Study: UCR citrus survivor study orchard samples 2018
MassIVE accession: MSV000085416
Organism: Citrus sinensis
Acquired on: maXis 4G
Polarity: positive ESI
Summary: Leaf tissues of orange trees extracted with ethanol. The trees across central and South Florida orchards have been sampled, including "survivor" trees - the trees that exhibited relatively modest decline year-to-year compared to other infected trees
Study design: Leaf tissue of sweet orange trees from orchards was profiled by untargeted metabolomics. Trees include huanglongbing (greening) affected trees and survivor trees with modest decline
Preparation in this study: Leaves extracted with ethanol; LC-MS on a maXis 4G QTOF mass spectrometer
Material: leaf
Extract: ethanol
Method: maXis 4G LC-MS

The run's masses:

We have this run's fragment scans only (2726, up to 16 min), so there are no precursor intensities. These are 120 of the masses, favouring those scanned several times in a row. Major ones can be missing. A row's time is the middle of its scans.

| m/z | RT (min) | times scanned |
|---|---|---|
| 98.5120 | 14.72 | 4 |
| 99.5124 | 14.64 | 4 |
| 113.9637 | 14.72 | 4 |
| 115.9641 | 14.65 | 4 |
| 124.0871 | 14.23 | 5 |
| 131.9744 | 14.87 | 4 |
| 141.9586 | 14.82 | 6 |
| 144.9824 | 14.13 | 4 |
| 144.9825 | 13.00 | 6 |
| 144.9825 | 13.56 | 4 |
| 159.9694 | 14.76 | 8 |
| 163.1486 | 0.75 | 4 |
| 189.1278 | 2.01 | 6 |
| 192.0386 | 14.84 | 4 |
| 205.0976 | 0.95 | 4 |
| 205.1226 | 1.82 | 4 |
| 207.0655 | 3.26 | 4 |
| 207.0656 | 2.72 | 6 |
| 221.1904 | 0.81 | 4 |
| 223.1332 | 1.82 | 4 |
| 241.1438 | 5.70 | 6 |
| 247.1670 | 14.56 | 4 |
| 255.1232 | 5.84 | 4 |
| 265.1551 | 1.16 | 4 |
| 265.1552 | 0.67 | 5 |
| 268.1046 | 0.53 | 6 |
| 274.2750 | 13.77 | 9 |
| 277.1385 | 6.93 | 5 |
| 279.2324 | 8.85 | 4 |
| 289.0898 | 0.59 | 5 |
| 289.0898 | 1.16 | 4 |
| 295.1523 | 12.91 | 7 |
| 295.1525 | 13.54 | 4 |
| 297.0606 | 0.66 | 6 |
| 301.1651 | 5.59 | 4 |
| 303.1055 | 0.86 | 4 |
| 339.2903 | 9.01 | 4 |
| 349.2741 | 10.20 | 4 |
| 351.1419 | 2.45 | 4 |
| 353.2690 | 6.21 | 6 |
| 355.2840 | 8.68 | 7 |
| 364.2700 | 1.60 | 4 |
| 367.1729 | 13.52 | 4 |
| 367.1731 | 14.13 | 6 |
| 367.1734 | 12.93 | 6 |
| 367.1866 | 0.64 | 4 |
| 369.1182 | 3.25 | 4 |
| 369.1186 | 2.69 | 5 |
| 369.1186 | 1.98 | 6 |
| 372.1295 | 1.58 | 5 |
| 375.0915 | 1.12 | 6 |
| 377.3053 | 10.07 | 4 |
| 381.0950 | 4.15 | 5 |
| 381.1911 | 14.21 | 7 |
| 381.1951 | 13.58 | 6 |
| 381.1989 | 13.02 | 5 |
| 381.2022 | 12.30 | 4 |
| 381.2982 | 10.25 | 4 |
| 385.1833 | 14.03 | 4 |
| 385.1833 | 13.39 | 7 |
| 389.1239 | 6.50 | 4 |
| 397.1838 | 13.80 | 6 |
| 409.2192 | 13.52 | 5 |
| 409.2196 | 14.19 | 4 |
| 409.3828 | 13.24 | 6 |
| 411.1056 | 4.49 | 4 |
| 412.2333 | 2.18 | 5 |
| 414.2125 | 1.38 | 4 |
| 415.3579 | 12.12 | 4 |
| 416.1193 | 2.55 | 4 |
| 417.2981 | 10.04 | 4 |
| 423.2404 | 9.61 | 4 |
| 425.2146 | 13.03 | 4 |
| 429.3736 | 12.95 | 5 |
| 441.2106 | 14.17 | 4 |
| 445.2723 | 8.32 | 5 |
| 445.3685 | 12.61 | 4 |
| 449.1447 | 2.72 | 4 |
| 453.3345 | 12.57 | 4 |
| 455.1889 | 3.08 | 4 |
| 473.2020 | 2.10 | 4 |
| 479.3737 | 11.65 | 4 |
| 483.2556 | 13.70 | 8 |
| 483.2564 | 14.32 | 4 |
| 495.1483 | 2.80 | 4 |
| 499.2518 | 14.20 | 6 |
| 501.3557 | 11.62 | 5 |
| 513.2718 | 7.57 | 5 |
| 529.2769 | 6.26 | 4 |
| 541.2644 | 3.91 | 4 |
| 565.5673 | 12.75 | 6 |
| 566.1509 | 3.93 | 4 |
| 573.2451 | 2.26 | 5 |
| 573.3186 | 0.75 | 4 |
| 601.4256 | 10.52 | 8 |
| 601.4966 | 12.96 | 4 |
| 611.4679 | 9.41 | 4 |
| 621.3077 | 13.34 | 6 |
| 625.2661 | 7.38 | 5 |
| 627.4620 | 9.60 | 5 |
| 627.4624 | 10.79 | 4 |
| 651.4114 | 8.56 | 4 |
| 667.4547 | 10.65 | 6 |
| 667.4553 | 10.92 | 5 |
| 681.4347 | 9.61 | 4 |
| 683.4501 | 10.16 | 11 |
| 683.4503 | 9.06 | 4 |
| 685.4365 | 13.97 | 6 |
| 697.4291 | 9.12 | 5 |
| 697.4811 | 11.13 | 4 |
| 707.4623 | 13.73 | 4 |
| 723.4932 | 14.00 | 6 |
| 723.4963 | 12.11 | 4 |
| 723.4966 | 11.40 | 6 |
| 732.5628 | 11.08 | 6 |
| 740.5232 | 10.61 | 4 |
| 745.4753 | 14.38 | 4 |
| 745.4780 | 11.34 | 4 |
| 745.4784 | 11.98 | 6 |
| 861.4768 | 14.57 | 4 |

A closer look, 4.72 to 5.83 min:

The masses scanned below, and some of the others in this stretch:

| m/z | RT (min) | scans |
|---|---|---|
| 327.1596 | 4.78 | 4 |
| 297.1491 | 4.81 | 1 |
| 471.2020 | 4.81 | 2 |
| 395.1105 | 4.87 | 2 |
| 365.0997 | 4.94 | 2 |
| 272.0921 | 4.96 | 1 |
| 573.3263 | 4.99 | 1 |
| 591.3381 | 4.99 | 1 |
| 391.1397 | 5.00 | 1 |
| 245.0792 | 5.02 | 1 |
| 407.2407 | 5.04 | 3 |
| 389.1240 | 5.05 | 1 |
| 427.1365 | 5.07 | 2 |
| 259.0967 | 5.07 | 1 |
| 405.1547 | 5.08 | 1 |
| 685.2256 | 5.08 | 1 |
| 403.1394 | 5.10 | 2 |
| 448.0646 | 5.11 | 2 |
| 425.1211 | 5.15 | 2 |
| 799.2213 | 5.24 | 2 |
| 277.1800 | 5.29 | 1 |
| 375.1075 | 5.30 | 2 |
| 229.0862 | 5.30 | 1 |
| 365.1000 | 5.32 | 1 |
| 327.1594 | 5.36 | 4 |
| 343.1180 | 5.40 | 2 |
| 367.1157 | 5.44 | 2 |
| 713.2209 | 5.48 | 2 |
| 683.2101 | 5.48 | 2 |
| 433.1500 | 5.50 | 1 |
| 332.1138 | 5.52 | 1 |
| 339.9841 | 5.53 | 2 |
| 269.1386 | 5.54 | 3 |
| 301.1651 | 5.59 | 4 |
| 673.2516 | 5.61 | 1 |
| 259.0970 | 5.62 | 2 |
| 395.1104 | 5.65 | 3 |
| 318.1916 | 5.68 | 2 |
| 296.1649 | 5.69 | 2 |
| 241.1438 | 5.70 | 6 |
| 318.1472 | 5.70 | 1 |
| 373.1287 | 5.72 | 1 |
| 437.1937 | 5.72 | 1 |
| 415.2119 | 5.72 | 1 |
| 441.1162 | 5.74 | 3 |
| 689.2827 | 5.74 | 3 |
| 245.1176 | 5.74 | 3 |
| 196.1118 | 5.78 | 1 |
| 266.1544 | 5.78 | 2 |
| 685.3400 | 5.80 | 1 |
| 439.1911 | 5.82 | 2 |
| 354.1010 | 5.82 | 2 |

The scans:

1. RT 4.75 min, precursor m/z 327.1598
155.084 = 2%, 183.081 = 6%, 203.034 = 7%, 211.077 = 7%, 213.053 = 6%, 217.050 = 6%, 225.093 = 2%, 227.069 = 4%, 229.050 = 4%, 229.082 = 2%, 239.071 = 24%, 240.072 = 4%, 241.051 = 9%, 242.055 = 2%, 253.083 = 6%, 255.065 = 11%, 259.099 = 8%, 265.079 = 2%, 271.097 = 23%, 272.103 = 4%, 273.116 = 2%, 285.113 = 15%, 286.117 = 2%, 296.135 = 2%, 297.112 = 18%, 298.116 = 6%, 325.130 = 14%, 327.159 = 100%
Likely formula C20H22O4 ([M+H]+, ion C20H23O4+).
Ranked candidates for C20H22O4 [M+H]+:
- Dentatin, C=CC(C)(C)c1c2c(c(OC)c3ccc(=O)oc13)C=CC(C)(C)O2 (0.29)
- C=CC(C)(C)c1c(OC)c2c(c3ccc(=O)oc13)OC(C)(C)C=C2 (0.17)
- none of these (0.54)
Peak assignments:
- m/z 183.081 C13H11O+
- m/z 203.034 C11H7O4+
- m/z 217.050 C12H9O4+
- m/z 229.050 C13H9O4+ loss of C7H14
- m/z 239.071 C15H11O3+ loss of C5H12O
- m/z 255.065 C15H11O4+ loss of C5H12
- m/z 271.097 C16H15O4+ loss of C4H8
- m/z 285.113 C17H17O4+ loss of C3H6
- m/z 297.112 C18H17O4+ loss of C2H6
- m/z 327.159 C20H23O4+ precursor

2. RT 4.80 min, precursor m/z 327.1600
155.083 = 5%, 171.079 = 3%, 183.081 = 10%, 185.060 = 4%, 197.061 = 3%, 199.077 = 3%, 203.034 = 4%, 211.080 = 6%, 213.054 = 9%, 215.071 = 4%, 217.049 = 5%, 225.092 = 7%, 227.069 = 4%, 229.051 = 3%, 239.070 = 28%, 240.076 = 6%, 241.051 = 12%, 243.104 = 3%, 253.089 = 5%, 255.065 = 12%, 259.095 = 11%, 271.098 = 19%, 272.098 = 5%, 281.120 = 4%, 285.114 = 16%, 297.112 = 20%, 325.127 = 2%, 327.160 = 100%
Likely formula C20H22O4 ([M+H]+, ion C20H23O4+).
Ranked candidates for C20H22O4 [M+H]+:
- Dentatin, C=CC(C)(C)c1c2c(c(OC)c3ccc(=O)oc13)C=CC(C)(C)O2 (0.29)
- C=CC(C)(C)c1c(OC)c2c(c3ccc(=O)oc13)OC(C)(C)C=C2 (0.17)
- none of these (0.54)
Peak assignments:
- m/z 183.081 C13H11O+
- m/z 185.060 C12H9O2+
- m/z 203.034 C11H7O4+
- m/z 215.071 C13H11O3+
- m/z 217.049 C12H9O4+
- m/z 225.092 C15H13O2+
- m/z 229.051 C13H9O4+ loss of C7H14
- m/z 239.070 C15H11O3+ loss of C5H12O
- m/z 241.051 C14H9O4+ loss of C6H14
- m/z 255.065 C15H11O4+ loss of C5H12
- m/z 297.112 C18H17O4+ loss of C2H6
- m/z 327.160 C20H23O4+ precursor

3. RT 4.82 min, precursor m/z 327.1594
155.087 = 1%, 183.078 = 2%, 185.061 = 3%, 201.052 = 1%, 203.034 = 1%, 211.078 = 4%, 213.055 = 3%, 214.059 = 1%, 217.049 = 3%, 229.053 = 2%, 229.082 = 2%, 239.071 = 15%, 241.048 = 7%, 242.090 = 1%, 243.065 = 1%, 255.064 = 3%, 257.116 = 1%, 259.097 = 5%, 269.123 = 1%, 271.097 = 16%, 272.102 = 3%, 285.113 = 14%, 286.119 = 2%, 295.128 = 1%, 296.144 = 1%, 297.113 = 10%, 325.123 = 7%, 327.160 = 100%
Likely formula C20H22O4 ([M+H]+, ion C20H23O4+).
Ranked candidates for C20H22O4 [M+H]+:
- Dentatin, C=CC(C)(C)c1c2c(c(OC)c3ccc(=O)oc13)C=CC(C)(C)O2 (0.29)
- C=CC(C)(C)c1c(OC)c2c(c3ccc(=O)oc13)OC(C)(C)C=C2 (0.17)
- none of these (0.54)
Peak assignments:
- m/z 185.061 C12H9O2+
- m/z 203.034 C11H7O4+
- m/z 213.055 C13H9O3+
- m/z 217.049 C12H9O4+
- m/z 239.071 C15H11O3+ loss of C5H12O
- m/z 243.065 C14H11O4+ loss of C6H12
- m/z 259.097 C15H15O4+ loss of C5H8
- m/z 271.097 C16H15O4+ loss of C4H8
- m/z 285.113 C17H17O4+ loss of C3H6
- m/z 297.113 C18H17O4+ loss of C2H6
- m/z 327.160 C20H23O4+ precursor

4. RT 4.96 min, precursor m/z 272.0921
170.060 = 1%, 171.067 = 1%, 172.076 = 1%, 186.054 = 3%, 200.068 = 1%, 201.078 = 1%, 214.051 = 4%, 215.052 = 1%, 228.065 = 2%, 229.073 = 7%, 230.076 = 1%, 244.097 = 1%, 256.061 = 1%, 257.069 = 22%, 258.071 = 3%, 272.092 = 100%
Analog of Iso-gamma-fagarine (COc1cccc2c(=O)c3ccoc3n(C)c12); mass difference +42.0106, +C2H2O. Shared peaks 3, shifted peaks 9. So [M+H]+ of C15H13NO4. The link is tentative.
Peak assignments:
- m/z 170.060 C11H8NO+
- m/z 172.076 C11H10NO+
- m/z 214.051 C12H8NO3+ loss of C3H6O
- m/z 228.065 C13H10NO3+ loss of C2H4O
- m/z 229.073 C13H11NO3+•
- m/z 256.061 C14H10NO4+ loss of CH4
- m/z 257.069 C14H11NO4+•
- m/z 272.092 C15H14NO4+ precursor

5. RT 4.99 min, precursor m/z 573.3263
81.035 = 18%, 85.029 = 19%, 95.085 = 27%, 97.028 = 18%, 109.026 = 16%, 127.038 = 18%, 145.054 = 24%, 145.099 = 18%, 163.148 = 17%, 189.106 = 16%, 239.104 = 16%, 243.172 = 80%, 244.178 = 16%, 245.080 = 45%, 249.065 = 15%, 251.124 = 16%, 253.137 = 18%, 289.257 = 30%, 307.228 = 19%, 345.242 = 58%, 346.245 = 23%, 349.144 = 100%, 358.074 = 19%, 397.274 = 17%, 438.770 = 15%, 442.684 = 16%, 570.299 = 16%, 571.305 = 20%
Tentative composition C29H49O11+. Another ion of the same compound would help confirm this. Much of the strong signal is not assigned to this ion.

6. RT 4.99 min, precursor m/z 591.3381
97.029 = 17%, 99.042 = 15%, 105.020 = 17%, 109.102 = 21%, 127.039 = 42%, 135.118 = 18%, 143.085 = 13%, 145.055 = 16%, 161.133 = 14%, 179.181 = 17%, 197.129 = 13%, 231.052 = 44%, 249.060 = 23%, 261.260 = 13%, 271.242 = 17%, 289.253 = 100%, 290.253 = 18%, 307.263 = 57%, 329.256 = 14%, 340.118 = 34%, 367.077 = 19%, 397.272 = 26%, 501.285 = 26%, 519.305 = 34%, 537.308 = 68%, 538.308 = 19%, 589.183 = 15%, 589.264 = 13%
Tentative composition C29H51O12+.
Peak assignments:
- m/z 97.029 C5H5O2+
- m/z 109.102 C8H13+
- m/z 127.039 C6H7O3+
- m/z 135.118 C10H15+
- m/z 143.085 C11H11+
- m/z 161.133 C12H17+
- m/z 179.181 C13H23+
- m/z 249.060 C9H13O8+
- m/z 271.242 C20H31+
- m/z 289.253 C20H33O+
- m/z 307.263 C20H35O2+
- m/z 501.285 C29H41O7+
- m/z 537.308 C29H45O9+ loss of 3 H2O

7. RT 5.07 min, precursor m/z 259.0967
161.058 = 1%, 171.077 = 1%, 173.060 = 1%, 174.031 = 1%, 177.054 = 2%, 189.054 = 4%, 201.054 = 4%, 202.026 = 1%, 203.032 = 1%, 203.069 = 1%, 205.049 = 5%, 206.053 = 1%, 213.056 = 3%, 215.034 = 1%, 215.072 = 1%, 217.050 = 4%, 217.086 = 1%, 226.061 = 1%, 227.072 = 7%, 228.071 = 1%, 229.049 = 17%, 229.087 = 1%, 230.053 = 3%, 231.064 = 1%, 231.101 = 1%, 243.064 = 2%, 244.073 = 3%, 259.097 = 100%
Likely formula C15H14O4 ([M+H]+, ion C15H15O4+). Likely class: Coumarins and derivatives.
Ranked candidates for C15H14O4 [M+H]+:
- Xanthoxyletin, COc1c2c(cc3oc(=O)ccc13)OC(C)(C)C=C2 (0.24)
- 5-Methoxyseselin, COc1cc2c(c3oc(=O)ccc13)C=CC(C)(C)O2 (0.07)
- none of these (0.69)
Peak assignments:
- m/z 173.060 C11H9O2+ loss of C4H6O2
- m/z 177.054 C10H9O3+ loss of C5H6O
- m/z 189.054 C11H9O3+ loss of C4H6O
- m/z 205.049 C11H9O4+ loss of C4H6
- m/z 213.056 C13H9O3+ loss of C2H6O
- m/z 215.034 C12H7O4+ loss of C3H8
- m/z 217.050 C12H9O4+ loss of C3H6
- m/z 217.086 C13H13O3+ loss of C2H2O
- m/z 229.049 C13H9O4+ loss of C2H6
- m/z 244.073 C14H12O4+•
- m/z 259.097 C15H15O4+ precursor

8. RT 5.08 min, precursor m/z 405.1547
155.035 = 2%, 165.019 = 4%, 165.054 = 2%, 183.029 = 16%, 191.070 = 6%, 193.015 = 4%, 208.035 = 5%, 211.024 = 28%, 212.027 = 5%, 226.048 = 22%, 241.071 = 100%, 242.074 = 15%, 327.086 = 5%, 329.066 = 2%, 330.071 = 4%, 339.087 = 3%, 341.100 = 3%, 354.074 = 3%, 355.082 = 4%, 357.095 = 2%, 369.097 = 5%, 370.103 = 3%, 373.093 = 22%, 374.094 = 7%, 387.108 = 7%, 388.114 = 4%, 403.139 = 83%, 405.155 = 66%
Likely formula C21H24O8 ([M+H]+, ion C21H25O8+).
Ranked candidates for C21H24O8 [M+H]+:
- Citromitin, COc1ccc(C2CC(=O)c3c(OC)c(OC)c(OC)c(OC)c3O2)cc1OC (0.44)
- COc1c(C)cc(C2CC(=O)c3c(OC)c(OC)c(OC)c(OC)c3O2)cc1O (0.08)
- none of these (0.48)
Peak assignments:
- m/z 165.019 C8H5O4+
- m/z 183.029 C8H7O5+
- m/z 191.070 C11H11O3+
- m/z 211.024 C9H7O6+
- m/z 226.048 C10H10O6+•
- m/z 241.071 C11H13O6+
- m/z 327.086 C18H15O6+
- m/z 405.155 C21H25O8+ precursor

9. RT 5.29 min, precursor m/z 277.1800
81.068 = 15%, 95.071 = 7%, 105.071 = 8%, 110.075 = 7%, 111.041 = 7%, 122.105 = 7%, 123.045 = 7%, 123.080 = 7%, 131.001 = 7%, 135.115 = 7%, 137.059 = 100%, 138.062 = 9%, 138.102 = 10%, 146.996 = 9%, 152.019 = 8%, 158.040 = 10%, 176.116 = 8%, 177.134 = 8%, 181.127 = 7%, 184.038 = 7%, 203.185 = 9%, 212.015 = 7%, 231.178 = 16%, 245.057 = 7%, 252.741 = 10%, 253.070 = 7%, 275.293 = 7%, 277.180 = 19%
Ion formula C17H25O3+; adduct and structure open.
Ranked candidates for C17H24O3 [M+H]+:
- shogaol, CCCCCC=CC(=O)CCc1ccc(O)c(OC)c1 (0.21)
- none of these (0.79)
Peak assignments:
- m/z 105.071 C8H9+
- m/z 123.045 C7H7O2+
- m/z 123.080 C8H11O+
- m/z 137.059 C8H9O2+
- m/z 277.180 C17H25O3+ precursor

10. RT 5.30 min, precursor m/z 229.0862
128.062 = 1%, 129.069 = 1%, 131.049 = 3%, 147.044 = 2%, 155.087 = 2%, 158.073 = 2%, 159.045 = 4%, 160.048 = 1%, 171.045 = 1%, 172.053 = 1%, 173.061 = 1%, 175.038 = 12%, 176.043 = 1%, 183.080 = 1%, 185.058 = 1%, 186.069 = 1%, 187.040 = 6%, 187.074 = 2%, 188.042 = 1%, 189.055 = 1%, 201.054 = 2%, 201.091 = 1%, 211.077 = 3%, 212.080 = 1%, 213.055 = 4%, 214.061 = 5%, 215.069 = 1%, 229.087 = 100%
Likely formula C14H12O3 ([M+H]+, ion C14H13O3+).
Ranked candidates for C14H12O3 [M+H]+:
- Seselin, CC1(C)C=Cc2c(ccc3ccc(=O)oc23)O1 (0.10)
- Xanthyletin, CC1(C)C=Cc2cc3ccc(=O)oc3cc2O1 (0.10)
- none of these (0.80)
Peak assignments:
- m/z 129.069 C10H9+
- m/z 131.049 C9H7O+ loss of C5H6O2
- m/z 147.044 C9H7O2+ loss of C5H6O
- m/z 158.073 C11H10O+•
- m/z 159.045 C10H7O2+ loss of C4H6O
- m/z 171.045 C11H7O2+ loss of C3H6O
- m/z 175.038 C10H7O3+ loss of C4H6
- m/z 183.080 C13H11O+ loss of CH2O2
- m/z 187.040 C11H7O3+ loss of C3H6
- m/z 189.055 C11H9O3+ loss of C3H4
- m/z 201.054 C12H9O3+ loss of C2H4
- m/z 201.091 C13H13O2+ loss of CO
- m/z 213.055 C13H9O3+ loss of CH4
- m/z 229.087 C14H13O3+ precursor

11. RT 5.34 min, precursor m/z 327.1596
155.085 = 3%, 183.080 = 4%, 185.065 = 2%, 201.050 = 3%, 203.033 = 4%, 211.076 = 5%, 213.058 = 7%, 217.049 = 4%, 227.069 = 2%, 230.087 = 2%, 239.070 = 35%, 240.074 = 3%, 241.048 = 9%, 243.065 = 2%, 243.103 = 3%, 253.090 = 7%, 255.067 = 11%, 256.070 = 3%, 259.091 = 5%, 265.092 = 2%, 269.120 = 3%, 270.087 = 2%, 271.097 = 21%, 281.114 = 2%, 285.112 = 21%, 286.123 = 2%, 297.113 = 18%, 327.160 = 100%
Likely formula C20H22O4 ([M+H]+, ion C20H23O4+).
Ranked candidates for C20H22O4 [M+H]+:
- Dentatin, C=CC(C)(C)c1c2c(c(OC)c3ccc(=O)oc13)C=CC(C)(C)O2 (0.29)
- C=CC(C)(C)c1c(OC)c2c(c3ccc(=O)oc13)OC(C)(C)C=C2 (0.17)
- none of these (0.54)
Peak assignments:
- m/z 183.080 C13H11O+
- m/z 211.076 C14H11O2+
- m/z 217.049 C12H9O4+
- m/z 239.070 C15H11O3+ loss of C5H12O
- m/z 243.065 C14H11O4+ loss of C6H12
- m/z 243.103 C15H15O3+ loss of C5H8O
- m/z 271.097 C16H15O4+ loss of C4H8
- m/z 285.112 C17H17O4+ loss of C3H6
- m/z 297.113 C18H17O4+ loss of C2H6
- m/z 327.160 C20H23O4+ precursor

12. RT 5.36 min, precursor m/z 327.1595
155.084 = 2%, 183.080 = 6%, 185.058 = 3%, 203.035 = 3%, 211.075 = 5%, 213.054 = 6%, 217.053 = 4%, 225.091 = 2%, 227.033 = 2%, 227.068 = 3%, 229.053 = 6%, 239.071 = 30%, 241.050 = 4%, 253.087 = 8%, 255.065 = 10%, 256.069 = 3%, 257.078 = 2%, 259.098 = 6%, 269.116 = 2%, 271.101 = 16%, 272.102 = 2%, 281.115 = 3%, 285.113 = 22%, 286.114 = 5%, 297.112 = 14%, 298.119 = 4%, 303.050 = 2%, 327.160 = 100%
Likely formula C20H22O4 ([M+H]+, ion C20H23O4+).
Ranked candidates for C20H22O4 [M+H]+:
- Dentatin, C=CC(C)(C)c1c2c(c(OC)c3ccc(=O)oc13)C=CC(C)(C)O2 (0.29)
- C=CC(C)(C)c1c(OC)c2c(c3ccc(=O)oc13)OC(C)(C)C=C2 (0.17)
- none of these (0.54)
Peak assignments:
- m/z 183.080 C13H11O+
- m/z 203.035 C11H7O4+
- m/z 211.075 C14H11O2+
- m/z 213.054 C13H9O3+
- m/z 225.091 C15H13O2+
- m/z 239.071 C15H11O3+ loss of C5H12O
- m/z 241.050 C14H9O4+ loss of C6H14
- m/z 253.087 C16H13O3+ loss of C4H10O
- m/z 255.065 C15H11O4+ loss of C5H12
- m/z 259.098 C15H15O4+ loss of C5H8
- m/z 285.113 C17H17O4+ loss of C3H6
- m/z 297.112 C18H17O4+ loss of C2H6
- m/z 327.160 C20H23O4+ precursor

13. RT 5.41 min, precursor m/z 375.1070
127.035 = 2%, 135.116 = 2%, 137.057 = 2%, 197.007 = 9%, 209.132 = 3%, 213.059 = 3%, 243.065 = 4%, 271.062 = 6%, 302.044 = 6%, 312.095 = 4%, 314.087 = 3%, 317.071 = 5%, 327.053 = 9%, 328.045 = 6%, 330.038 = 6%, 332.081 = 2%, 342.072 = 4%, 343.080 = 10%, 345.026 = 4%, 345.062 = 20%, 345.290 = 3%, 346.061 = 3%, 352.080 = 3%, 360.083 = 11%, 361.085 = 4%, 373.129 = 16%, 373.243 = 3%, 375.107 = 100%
Likely formula C19H18O8 ([M+H]+, ion C19H19O8+).

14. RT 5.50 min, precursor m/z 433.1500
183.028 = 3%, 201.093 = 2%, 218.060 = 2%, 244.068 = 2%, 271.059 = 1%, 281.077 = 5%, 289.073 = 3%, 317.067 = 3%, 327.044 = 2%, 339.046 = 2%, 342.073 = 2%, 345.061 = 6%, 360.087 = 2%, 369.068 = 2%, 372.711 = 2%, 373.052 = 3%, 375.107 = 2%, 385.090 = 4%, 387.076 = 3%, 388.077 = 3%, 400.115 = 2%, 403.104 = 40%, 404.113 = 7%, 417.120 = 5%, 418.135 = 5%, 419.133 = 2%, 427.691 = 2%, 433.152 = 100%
Likely formula C22H24O9 ([M+H]+, ion C22H25O9+). Likely class: Flavonoids.
Ranked candidates for C22H24O9 [M+H]+:
- COc1c(O)ccc2c(C3OC(CO)C(O)C(O)C3O)c3cc(C)cc(O)c3c(O)c12 (0.10)
- none of these (0.90)
Peak assignments:
- m/z 183.028 C8H7O5+
- m/z 317.067 C16H13O7+
- m/z 345.061 C17H13O8+ loss of C5H12O
- m/z 375.107 C19H19O8+ loss of C3H6O
- m/z 403.104 C20H19O9+ loss of C2H6
- m/z 419.133 C21H23O9+ loss of CH2
- m/z 433.152 C22H25O9+ precursor

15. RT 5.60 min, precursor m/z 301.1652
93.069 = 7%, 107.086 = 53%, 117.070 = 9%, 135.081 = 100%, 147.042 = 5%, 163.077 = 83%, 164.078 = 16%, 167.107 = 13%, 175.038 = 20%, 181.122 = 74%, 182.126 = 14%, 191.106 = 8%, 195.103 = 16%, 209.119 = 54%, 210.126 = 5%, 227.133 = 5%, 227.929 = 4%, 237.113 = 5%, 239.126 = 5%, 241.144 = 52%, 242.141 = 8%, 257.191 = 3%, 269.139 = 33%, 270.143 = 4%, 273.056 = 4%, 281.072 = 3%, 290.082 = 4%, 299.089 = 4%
Likely formula C15H24O6 ([M+H]+, ion C15H25O6+).
Peak assignments:
- m/z 107.086 C8H11+
- m/z 117.070 C9H9+
- m/z 135.081 C9H11O+
- m/z 163.077 C10H11O2+
- m/z 167.107 C10H15O2+
- m/z 181.122 C11H17O2+
- m/z 191.106 C12H15O2+
- m/z 195.103 C11H15O3+
- m/z 237.113 C13H17O4+
- m/z 241.144 C13H21O4+ loss of C2H4O2
- m/z 269.139 C14H21O5+ loss of CH4O

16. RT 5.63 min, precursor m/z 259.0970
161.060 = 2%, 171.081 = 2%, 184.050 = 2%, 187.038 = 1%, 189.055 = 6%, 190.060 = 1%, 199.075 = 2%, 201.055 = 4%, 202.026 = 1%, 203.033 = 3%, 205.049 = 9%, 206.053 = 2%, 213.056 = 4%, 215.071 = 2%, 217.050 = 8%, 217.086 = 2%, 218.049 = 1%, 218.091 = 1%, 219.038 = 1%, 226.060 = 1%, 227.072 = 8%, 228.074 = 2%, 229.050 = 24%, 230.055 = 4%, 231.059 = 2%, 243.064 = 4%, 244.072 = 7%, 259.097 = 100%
Likely formula C15H14O4 ([M+H]+, ion C15H15O4+). Likely class: Coumarins and derivatives.
Ranked candidates for C15H14O4 [M+H]+:
- Xanthoxyletin, COc1c2c(cc3oc(=O)ccc13)OC(C)(C)C=C2 (0.24)
- 5-Methoxyseselin, COc1cc2c(c3oc(=O)ccc13)C=CC(C)(C)O2 (0.07)
- none of these (0.69)
Peak assignments:
- m/z 161.060 C10H9O2+ loss of C5H6O2
- m/z 171.081 C12H11O+ loss of C3H4O3
- m/z 189.055 C11H9O3+ loss of C4H6O
- m/z 199.075 C13H11O2+ loss of C2H4O2
- m/z 201.055 C12H9O3+ loss of C3H6O
- m/z 203.033 C11H7O4+ loss of C4H8
- m/z 205.049 C11H9O4+ loss of C4H6
- m/z 215.071 C13H11O3+ loss of C2H4O
- m/z 217.050 C12H9O4+ loss of C3H6
- m/z 217.086 C13H13O3+ loss of C2H2O
- m/z 229.050 C13H9O4+ loss of C2H6
- m/z 244.072 C14H12O4+•
- m/z 259.097 C15H15O4+ precursor

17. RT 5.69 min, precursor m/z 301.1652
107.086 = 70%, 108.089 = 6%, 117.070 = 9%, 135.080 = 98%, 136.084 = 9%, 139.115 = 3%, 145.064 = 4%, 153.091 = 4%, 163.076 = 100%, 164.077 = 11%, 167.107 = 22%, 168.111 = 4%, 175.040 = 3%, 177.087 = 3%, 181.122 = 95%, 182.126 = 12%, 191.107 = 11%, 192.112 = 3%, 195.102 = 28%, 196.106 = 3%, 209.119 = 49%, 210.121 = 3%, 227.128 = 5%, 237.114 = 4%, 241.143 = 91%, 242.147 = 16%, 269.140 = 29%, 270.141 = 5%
Likely formula C15H24O6 ([M+H]+, ion C15H25O6+).
Peak assignments:
- m/z 107.086 C8H11+
- m/z 117.070 C9H9+
- m/z 135.080 C9H11O+
- m/z 163.076 C10H11O2+
- m/z 167.107 C10H15O2+
- m/z 181.122 C11H17O2+
- m/z 191.107 C12H15O2+
- m/z 195.102 C11H15O3+
- m/z 227.128 C12H19O4+ loss of C3H6O2
- m/z 241.143 C13H21O4+ loss of C2H4O2

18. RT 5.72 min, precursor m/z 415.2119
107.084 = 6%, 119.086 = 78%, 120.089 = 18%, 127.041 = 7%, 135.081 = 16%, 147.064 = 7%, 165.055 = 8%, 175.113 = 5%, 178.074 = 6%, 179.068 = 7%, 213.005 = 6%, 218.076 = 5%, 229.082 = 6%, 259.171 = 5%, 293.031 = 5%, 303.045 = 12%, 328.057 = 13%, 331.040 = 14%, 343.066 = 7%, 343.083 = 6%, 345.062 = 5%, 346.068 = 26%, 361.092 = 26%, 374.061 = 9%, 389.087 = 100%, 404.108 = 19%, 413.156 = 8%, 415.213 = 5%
Ion formula C24H31O6+; adduct and structure open. Much of the strong signal is not assigned to this ion.

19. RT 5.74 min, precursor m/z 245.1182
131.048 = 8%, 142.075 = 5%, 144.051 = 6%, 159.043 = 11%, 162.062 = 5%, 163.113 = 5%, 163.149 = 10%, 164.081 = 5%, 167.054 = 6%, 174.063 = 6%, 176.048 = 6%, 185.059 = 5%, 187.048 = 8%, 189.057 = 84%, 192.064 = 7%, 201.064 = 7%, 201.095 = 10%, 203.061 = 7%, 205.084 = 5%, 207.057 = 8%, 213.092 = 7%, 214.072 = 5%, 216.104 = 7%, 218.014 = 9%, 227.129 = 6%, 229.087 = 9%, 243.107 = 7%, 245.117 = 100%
Tentative composition C15H17O3+.

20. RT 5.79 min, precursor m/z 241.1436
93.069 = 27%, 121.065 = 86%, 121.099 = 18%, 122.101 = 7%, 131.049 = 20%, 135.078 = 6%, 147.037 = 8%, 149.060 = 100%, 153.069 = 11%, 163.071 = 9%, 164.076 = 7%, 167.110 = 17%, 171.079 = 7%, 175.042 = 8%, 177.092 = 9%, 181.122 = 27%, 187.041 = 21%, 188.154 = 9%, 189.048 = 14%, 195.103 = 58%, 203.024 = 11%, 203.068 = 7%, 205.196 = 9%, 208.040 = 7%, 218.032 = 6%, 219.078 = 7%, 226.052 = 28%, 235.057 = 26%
Tentative composition C13H21O4+.

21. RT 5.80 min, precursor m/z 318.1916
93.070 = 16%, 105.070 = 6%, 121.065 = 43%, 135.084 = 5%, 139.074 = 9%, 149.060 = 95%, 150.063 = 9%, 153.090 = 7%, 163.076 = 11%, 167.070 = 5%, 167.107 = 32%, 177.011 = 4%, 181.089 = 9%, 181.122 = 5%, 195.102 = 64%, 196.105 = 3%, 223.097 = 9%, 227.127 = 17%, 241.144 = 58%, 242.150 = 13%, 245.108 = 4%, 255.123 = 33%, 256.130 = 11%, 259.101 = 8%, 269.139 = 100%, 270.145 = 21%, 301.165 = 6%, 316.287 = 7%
Likely formula C15H24O6 ([M+NH4]+, ion C15H28NO6+).
Peak assignments:
- m/z 93.070 C7H9+
- m/z 105.070 C8H9+
- m/z 121.065 C8H9O+
- m/z 149.060 C9H9O2+
- m/z 163.076 C10H11O2+
- m/z 167.070 C9H11O3+
- m/z 167.107 C10H15O2+
- m/z 181.122 C11H17O2+
- m/z 223.097 C12H15O4+
- m/z 227.127 C12H19O4+ loss of C3H9NO2
- m/z 241.144 C13H21O4+ loss of C2H7NO2
- m/z 255.123 C13H19O5+
- m/z 256.130 C13H20O5+•
- m/z 269.139 C14H21O5+
- m/z 301.165 C15H25O6+ loss of NH3

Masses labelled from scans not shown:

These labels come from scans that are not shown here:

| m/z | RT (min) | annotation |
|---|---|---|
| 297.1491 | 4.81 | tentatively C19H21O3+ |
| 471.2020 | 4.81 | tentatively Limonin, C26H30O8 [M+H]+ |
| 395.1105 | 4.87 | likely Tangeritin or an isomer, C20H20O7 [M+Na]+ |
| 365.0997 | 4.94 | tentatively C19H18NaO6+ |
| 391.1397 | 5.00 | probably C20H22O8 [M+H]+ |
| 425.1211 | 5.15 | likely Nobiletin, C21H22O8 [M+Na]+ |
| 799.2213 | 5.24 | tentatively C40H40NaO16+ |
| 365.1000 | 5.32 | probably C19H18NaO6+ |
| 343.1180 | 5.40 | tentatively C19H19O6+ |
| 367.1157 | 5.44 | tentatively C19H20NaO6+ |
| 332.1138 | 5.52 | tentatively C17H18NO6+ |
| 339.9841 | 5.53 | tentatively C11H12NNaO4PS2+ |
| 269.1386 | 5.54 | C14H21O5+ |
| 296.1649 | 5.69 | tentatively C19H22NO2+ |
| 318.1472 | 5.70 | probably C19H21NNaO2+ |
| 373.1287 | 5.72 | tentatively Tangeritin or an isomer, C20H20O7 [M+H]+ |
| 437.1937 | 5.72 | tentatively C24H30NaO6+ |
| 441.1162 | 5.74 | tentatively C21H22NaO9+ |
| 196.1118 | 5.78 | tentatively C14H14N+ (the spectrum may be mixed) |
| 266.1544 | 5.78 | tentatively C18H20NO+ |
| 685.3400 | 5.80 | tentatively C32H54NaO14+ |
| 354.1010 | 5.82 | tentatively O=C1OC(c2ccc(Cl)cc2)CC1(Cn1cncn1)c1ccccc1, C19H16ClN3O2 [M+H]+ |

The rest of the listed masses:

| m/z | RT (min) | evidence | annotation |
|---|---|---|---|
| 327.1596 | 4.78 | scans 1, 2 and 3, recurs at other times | probably C20H22O4 [M+H]+ (perhaps background, or a peak's tail) |
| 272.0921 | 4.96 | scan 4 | probably C15H13NO4 [M+H]+ |
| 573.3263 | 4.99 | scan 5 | tentatively C29H49O11+ (the spectrum may be mixed) |
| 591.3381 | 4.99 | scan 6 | tentatively C29H51O12+ |
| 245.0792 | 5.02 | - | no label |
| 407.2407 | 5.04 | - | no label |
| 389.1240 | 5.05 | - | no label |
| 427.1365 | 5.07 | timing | probably [M+Na]+ of the molecule that gives 405.1547 (C21H24O8) |
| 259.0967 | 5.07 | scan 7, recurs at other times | probably C15H14O4 [M+H]+ (perhaps background, or a peak's tail) |
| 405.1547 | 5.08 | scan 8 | probably C21H24O8 [M+H]+ |
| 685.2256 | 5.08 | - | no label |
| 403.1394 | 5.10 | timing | probably [M+H]+ of the molecule that gives 425.1211 (likely Nobiletin) |
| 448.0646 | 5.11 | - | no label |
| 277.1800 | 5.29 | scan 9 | C17H25O3+ |
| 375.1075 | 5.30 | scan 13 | probably C19H18O8 [M+H]+ |
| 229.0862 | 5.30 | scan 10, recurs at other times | probably C14H12O3 [M+H]+ (perhaps background, or a peak's tail) |
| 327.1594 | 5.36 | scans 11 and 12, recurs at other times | probably C20H22O4 [M+H]+ (perhaps background, or a peak's tail) |
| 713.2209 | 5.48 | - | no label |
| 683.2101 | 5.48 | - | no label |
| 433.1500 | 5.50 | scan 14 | probably C22H24O9 [M+H]+ |
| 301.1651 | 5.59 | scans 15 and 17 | probably C15H24O6 [M+H]+ |
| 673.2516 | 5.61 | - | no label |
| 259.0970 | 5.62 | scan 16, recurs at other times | probably C15H14O4 [M+H]+ (perhaps background, or a peak's tail) |
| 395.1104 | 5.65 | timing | probably [M+Na]+ of the molecule that gives 373.1287 (tentatively Tangeritin or an isomer) |
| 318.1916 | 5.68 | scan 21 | probably C15H24O6 [M+NH4]+ |
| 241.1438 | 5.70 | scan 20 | tentatively C13H21O4+ |
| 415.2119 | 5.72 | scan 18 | probably C24H31O6+ (the spectrum may be mixed) |
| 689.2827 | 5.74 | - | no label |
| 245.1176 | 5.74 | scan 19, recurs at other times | tentatively C15H17O3+ (perhaps background, or a peak's tail) |
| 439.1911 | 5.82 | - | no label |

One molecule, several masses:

- At 5.08 min, 2 masses probably come from one molecule, C21H24O8: 405.1547 [M+H]+ and 427.1365 [M+Na]+.
- At 5.15 min, 2 masses probably come from one molecule, likely Nobiletin (C21H22O8): 425.1211 [M+Na]+ and 403.1394 [M+H]+.
- At 5.72 min, 2 masses probably come from one molecule, tentatively Tangeritin or an isomer (C20H20O7): 373.1287 [M+H]+ and 395.1104 [M+Na]+.